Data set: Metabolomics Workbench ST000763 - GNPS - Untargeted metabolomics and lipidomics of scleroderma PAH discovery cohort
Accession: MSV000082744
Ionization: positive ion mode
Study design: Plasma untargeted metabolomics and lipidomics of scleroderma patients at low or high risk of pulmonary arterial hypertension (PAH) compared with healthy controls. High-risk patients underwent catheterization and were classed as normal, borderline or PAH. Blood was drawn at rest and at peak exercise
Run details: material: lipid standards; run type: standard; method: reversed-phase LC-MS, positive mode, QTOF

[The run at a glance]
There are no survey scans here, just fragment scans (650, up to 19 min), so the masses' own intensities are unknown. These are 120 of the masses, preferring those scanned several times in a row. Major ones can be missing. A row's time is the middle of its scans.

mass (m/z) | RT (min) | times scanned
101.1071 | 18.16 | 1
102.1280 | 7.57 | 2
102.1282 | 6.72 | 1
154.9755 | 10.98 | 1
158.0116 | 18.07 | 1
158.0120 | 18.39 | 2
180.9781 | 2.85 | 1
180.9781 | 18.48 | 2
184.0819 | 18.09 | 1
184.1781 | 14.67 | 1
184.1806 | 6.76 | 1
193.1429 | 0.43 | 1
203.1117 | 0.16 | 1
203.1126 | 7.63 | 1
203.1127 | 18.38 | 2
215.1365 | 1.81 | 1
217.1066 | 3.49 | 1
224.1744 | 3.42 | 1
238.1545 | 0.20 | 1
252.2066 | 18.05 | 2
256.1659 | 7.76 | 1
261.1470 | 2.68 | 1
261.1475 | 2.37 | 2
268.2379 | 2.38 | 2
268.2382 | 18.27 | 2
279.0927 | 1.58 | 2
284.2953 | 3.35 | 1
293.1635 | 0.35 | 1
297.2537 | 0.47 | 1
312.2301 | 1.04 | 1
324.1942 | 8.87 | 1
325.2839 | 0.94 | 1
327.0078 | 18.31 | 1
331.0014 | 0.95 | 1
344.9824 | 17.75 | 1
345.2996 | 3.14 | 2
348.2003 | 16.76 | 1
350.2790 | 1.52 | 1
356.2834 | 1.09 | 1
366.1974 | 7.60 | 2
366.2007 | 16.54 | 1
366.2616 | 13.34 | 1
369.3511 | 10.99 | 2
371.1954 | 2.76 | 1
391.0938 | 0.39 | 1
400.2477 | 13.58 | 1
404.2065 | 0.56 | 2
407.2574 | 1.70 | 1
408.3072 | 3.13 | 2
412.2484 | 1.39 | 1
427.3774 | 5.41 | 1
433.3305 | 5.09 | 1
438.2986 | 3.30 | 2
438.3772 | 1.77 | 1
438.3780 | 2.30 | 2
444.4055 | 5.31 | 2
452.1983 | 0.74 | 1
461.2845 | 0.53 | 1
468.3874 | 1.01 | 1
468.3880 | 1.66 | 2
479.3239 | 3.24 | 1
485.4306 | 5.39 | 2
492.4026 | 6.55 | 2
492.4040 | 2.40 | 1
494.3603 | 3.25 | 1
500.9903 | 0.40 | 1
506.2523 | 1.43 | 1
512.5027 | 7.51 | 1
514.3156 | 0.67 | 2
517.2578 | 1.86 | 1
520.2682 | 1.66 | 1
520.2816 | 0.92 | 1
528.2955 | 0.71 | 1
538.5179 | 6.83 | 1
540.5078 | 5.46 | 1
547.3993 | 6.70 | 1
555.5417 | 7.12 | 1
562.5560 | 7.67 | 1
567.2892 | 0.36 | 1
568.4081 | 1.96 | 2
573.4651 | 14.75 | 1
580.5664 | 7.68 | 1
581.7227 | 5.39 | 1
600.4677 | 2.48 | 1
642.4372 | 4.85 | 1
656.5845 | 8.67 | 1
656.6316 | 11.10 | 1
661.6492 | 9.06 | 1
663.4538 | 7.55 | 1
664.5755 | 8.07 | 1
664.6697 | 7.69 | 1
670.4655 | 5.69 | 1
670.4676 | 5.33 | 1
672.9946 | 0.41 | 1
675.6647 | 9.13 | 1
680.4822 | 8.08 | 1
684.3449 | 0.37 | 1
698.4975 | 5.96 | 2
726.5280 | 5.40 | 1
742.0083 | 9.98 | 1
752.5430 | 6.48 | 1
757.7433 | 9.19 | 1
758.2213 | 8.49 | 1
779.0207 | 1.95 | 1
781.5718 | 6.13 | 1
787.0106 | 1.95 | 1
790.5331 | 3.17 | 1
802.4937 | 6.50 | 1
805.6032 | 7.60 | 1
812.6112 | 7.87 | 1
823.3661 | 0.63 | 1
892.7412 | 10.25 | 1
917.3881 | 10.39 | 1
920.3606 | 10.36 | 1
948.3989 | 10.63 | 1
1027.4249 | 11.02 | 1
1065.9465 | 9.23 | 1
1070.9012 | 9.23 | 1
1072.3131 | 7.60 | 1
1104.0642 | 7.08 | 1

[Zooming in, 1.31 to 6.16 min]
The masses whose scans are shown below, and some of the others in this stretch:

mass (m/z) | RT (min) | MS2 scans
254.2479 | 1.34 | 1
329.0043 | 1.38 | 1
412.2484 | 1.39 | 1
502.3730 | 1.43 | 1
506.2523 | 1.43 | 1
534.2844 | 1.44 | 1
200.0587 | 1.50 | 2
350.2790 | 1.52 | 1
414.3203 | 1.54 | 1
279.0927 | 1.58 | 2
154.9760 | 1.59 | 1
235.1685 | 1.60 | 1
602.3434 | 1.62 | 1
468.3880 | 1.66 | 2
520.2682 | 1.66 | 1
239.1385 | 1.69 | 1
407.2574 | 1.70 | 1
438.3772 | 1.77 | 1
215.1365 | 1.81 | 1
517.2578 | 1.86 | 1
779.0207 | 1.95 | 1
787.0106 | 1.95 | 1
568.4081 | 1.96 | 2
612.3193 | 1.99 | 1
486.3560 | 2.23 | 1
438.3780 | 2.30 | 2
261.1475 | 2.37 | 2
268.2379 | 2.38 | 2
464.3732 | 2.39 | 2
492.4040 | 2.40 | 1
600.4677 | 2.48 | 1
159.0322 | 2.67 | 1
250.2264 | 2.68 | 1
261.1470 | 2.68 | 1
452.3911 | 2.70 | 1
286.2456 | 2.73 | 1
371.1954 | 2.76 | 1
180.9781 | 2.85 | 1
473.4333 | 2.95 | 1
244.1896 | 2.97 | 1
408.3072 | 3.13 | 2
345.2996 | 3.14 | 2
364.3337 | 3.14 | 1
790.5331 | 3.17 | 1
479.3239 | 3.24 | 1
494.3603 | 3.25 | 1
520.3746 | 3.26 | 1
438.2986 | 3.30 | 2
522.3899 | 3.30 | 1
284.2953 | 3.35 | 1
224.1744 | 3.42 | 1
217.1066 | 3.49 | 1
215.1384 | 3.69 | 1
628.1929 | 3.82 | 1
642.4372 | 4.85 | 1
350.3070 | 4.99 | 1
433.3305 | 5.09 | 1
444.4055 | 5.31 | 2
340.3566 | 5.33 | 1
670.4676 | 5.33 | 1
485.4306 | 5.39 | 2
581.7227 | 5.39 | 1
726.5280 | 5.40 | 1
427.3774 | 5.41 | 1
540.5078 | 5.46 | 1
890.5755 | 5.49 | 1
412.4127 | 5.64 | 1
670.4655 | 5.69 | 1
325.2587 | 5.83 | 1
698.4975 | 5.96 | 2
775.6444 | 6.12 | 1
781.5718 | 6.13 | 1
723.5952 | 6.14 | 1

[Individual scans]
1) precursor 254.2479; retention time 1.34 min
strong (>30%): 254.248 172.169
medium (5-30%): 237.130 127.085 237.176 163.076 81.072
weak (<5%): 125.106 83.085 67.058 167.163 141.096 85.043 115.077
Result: Likely formula C16H31NO ([M+H]+, ion C16H32NO+). Estimated probability 0.81.
Assigned peaks:
- 254.248: precursor
- 172.169: C10H22NO+ (loss of C6H10)
- 83.085: C6H11+
Ranked candidates for C16H31NO [M+H]+:
- 14% N-cyclohexyldecanamide, CCCCCCCCCC(=O)NC1CCCCC1
- 86% other

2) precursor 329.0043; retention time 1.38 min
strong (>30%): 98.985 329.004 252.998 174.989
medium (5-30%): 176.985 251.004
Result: Formula: undetermined. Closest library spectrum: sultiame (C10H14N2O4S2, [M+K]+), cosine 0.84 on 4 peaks; too weak to name it.

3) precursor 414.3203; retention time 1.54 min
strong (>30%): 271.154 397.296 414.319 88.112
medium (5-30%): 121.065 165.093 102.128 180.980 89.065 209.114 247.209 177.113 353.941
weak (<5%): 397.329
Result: Ion formula C23H44NO5+; adduct and structure open. Estimated probability 0.99.
Assigned peaks:
- 414.319: precursor
- 397.296: C23H41O5+ (loss of NH3)
- 271.154: C14H23O5+
- 121.065: C8H9O+

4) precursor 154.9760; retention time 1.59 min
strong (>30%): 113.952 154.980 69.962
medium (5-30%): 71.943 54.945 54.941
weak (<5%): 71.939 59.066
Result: Reads as inorganic or metal-containing ion. Estimated probability 0.80.

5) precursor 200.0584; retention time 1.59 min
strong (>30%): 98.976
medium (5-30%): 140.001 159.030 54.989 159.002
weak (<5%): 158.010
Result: Reads as calcium adduct ion (CaC7H14NO3+). Estimated probability 0.58.

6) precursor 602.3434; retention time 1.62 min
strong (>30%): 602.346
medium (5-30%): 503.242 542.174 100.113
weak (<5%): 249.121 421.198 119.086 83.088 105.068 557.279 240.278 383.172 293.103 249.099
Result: Low-mass fragments fit 119.086 C9H11+, 100.113 C6H14N+. Formula: undetermined. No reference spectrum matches.

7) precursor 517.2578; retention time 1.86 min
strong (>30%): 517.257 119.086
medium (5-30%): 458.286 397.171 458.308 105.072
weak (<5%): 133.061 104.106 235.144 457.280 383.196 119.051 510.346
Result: Low-mass fragments fit 119.086 C9H11+, 104.106 C5H14NO+. Formula: undetermined. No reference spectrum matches.

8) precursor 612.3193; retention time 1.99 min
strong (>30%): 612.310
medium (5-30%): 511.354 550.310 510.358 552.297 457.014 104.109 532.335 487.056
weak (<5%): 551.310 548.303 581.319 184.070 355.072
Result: Losses from the precursor: C2H4O2 to 552.297, CH2O2 + H2O to 548.303. Formula: undetermined. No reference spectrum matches.

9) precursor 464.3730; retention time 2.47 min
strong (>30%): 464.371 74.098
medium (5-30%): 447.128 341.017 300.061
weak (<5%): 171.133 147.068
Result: Ion formula probably C28H50NO4+. A better scan would help confirm this.

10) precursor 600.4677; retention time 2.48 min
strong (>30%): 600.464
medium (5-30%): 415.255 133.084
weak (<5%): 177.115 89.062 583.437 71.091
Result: [M+NH4]+ of C30H62O10; probably Polidocanol, CCCCCCCCCCCCOCCOCCOCCOCCOCCOCCOCCOCCOCCO or a near isomer. Estimated probability 0.79. Class: Organooxygen compounds. A better scan would help confirm this.
Assigned peaks:
- 600.464: precursor
- 415.255: C18H39O10+
- 177.115: C11H15NO+•

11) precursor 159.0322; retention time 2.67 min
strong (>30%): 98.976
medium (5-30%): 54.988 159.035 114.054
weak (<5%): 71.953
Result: Reads as inorganic or metal-containing ion. Estimated probability 0.80.

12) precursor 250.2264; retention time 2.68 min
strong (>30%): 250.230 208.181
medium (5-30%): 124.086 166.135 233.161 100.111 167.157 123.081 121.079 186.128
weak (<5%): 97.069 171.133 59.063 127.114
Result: Ion formula probably C15H28N3+. A better scan would help confirm this. Estimated probability 0.53.
Assigned peaks:
- 250.230: precursor
- 208.181: C12H22N3+ (loss of C3H6)
- 166.135: C9H16N3+ (loss of C6H12)
- 124.086: C6H10N3+

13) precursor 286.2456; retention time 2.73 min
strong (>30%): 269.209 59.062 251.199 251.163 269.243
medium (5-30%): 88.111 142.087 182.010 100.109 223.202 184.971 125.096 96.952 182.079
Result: Low-mass fragments fit 88.111 C5H14N+. Formula: undetermined. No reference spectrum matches.

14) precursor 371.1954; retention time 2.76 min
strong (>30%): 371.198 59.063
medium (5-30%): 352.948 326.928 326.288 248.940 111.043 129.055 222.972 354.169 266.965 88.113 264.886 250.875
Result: Losses from the precursor: NH3 to 354.169. Low-mass fragments fit 129.055 C6H9O3+, 88.113 C5H14N+. Formula: undetermined. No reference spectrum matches.

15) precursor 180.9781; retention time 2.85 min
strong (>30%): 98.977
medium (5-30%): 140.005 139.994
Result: Reads as inorganic or metal-containing ion. A better scan would help confirm this. Estimated probability 0.75.

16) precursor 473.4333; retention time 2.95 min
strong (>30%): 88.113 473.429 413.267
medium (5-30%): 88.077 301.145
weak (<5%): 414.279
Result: Low-mass fragments fit 88.113 C5H14N+, 88.077 C4H10NO+. Formula: undetermined. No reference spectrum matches.

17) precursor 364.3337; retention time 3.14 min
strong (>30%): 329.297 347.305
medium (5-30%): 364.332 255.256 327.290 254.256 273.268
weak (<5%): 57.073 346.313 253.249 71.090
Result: Ion formula probably C20H47NO2P+. Another ion of the same compound would help confirm this. Estimated probability 0.58.
Assigned peaks:
- 364.332: precursor
- 347.305: C20H44O2P+ (loss of NH3)

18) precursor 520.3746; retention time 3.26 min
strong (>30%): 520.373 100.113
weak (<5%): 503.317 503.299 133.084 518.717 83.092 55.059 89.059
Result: Ion formula probably C27H55NO6P+. Estimated probability 0.54. Class: Glycerophospholipids.
Assigned peaks:
- 520.373: precursor
- 100.113: C6H14N+

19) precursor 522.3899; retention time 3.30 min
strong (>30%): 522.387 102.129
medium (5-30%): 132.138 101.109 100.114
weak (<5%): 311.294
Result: Low-mass fragments fit 132.138 C7H18NO+, 102.129 C6H16N+. Tentative formulas, best first: C27H57NO6P+, score 0.26. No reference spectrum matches.

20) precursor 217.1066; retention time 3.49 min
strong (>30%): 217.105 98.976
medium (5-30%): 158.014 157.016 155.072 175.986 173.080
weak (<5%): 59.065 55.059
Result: Ion formula probably C10H17O5+. The call may need more than this one scan.

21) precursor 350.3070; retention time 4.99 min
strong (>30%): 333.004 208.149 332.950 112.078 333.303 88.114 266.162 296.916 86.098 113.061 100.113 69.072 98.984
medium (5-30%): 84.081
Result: Low-mass fragments fit 113.061 C6H9O2+, 100.113 C6H14N+, 84.081 C5H10N+. Possible markers: 84.081 (lysine or pipecolate immonium). Formula: undetermined. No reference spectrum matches.

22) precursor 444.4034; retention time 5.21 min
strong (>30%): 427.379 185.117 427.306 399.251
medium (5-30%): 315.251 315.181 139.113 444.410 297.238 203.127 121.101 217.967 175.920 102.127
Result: Likely formula C26H50O4 ([M+NH4]+, ion C26H54NO4+). Estimated probability 0.96. Class: Fatty Acyls.
Assigned peaks:
- 444.410: precursor
- 427.379: C26H51O4+ (loss of NH3)
- 315.251: C18H35O4+
- 203.127: C10H19O4+
- 185.117: C10H17O3+
- 121.101: C9H13+

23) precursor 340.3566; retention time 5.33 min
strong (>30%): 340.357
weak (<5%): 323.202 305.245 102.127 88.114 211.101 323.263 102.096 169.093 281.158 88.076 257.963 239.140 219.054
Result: Ion formula probably C22H46NO+. A better scan would help confirm this.

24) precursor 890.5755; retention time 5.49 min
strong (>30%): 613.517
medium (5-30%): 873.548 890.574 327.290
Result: Likely formula C46H81O13P ([M+NH4]+, ion C46H85NO13P+). Estimated probability 0.99. Class: Glycerophospholipids.
Assigned peaks:
- 890.574: precursor
- 873.548: C46H82O13P+ (loss of NH3)
- 613.517: C40H69O4+
- 327.290: C20H39O3+

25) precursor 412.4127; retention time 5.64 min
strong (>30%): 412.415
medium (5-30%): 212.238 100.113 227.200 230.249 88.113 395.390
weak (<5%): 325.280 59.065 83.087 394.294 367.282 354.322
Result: Likely formula C26H53NO2 ([M+H]+, ion C26H54NO2+). Estimated probability 0.95. Class: Fatty Acyls.
Assigned peaks:
- 412.415: precursor
- 395.390: C26H51O2+ (loss of NH3)
- 230.249: C14H32NO+
- 227.200: C14H27O2+
- 212.238: C14H30N+
- 100.113: C6H14N+
- 88.113: C5H14N+
Ranked candidates for C26H53NO2 [M+H]+:
- 18% N-dodecyl-N-(2-hydroxyethyl)dodecanamide, CCCCCCCCCCCCN(CCO)C(=O)CCCCCCCCCCC
- 5% CCCCCCCCCCCCNCCOC(=O)CCCCCCCCCCC (in silico)
- 77% other

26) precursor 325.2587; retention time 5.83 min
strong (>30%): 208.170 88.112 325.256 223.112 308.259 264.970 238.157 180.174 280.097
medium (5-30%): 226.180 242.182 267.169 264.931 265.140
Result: Low-mass fragments fit 88.112 C5H14N+. Formula: undetermined. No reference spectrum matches.

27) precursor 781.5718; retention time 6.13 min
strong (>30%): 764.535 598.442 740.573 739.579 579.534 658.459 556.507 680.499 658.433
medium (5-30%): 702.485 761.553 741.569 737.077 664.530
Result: Ion formula probably C45H82O8P+. Another ion of the same compound would help confirm this.

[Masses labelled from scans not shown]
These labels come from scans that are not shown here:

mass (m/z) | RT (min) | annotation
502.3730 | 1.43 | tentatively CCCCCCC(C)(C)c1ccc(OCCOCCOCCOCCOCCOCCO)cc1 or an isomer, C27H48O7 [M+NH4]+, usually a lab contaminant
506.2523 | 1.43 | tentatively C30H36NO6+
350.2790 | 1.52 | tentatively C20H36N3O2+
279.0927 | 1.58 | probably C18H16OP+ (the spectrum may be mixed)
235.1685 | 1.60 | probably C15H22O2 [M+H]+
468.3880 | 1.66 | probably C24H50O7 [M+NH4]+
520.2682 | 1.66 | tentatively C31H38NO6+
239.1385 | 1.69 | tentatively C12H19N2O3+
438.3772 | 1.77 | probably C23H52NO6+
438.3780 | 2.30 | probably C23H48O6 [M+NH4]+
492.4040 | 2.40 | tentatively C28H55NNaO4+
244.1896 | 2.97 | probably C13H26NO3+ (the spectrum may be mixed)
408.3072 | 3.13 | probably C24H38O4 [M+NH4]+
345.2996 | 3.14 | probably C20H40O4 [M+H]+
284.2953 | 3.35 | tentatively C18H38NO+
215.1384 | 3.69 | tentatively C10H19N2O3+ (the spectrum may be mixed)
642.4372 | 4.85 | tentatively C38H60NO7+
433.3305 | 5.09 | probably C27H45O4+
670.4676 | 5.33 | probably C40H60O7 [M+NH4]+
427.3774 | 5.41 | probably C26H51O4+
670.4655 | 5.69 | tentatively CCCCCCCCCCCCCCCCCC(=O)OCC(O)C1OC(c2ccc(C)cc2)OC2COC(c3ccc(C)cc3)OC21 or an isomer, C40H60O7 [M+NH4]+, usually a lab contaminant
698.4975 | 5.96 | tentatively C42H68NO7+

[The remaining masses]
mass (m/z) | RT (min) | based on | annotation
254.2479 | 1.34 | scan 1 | probably C16H31NO [M+H]+
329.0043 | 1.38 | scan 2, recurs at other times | unassigned (perhaps background, or a peak's tail)
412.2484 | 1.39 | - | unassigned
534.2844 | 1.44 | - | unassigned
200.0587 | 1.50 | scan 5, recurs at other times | probably a calcium adduct ion (perhaps background, or a peak's tail)
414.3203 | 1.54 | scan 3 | C23H44NO5+
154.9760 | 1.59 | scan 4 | probably an inorganic or metal-containing ion
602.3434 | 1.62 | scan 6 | unassigned
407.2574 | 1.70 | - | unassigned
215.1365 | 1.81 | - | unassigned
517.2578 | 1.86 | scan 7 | unassigned
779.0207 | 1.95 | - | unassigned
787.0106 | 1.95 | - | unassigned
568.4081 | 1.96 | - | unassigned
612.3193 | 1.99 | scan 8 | unassigned
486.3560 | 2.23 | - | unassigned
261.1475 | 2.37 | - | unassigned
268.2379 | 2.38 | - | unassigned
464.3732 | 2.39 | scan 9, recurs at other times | tentatively C28H50NO4+ (perhaps background, or a peak's tail)
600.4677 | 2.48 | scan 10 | likely Polidocanol or an isomer, C30H62O10 [M+NH4]+, usually a lab contaminant
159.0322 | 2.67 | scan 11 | probably an inorganic or metal-containing ion
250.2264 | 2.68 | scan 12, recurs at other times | tentatively C15H28N3+ (perhaps background, or a peak's tail)
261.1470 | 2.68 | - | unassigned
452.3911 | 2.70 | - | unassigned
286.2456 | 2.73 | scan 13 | unassigned
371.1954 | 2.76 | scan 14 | unassigned
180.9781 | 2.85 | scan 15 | probably an inorganic or metal-containing ion
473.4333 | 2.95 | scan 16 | unassigned
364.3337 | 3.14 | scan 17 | tentatively C20H47NO2P+
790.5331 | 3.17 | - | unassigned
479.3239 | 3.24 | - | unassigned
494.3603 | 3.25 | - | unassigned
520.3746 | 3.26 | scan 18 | tentatively C27H55NO6P+
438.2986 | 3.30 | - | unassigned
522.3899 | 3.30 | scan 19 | unassigned
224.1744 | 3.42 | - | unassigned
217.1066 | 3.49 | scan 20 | tentatively C10H17O5+
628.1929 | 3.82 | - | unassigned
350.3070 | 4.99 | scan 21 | unassigned
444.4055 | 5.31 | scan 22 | probably C26H50O4 [M+NH4]+
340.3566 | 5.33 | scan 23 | tentatively C22H46NO+
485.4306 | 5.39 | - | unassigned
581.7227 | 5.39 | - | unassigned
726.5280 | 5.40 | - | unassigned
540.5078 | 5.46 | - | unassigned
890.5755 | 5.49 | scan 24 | probably C46H81O13P [M+NH4]+
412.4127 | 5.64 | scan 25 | probably C26H53NO2 [M+H]+
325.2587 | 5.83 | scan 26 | unassigned
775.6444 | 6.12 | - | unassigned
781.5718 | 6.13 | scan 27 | tentatively C45H82O8P+
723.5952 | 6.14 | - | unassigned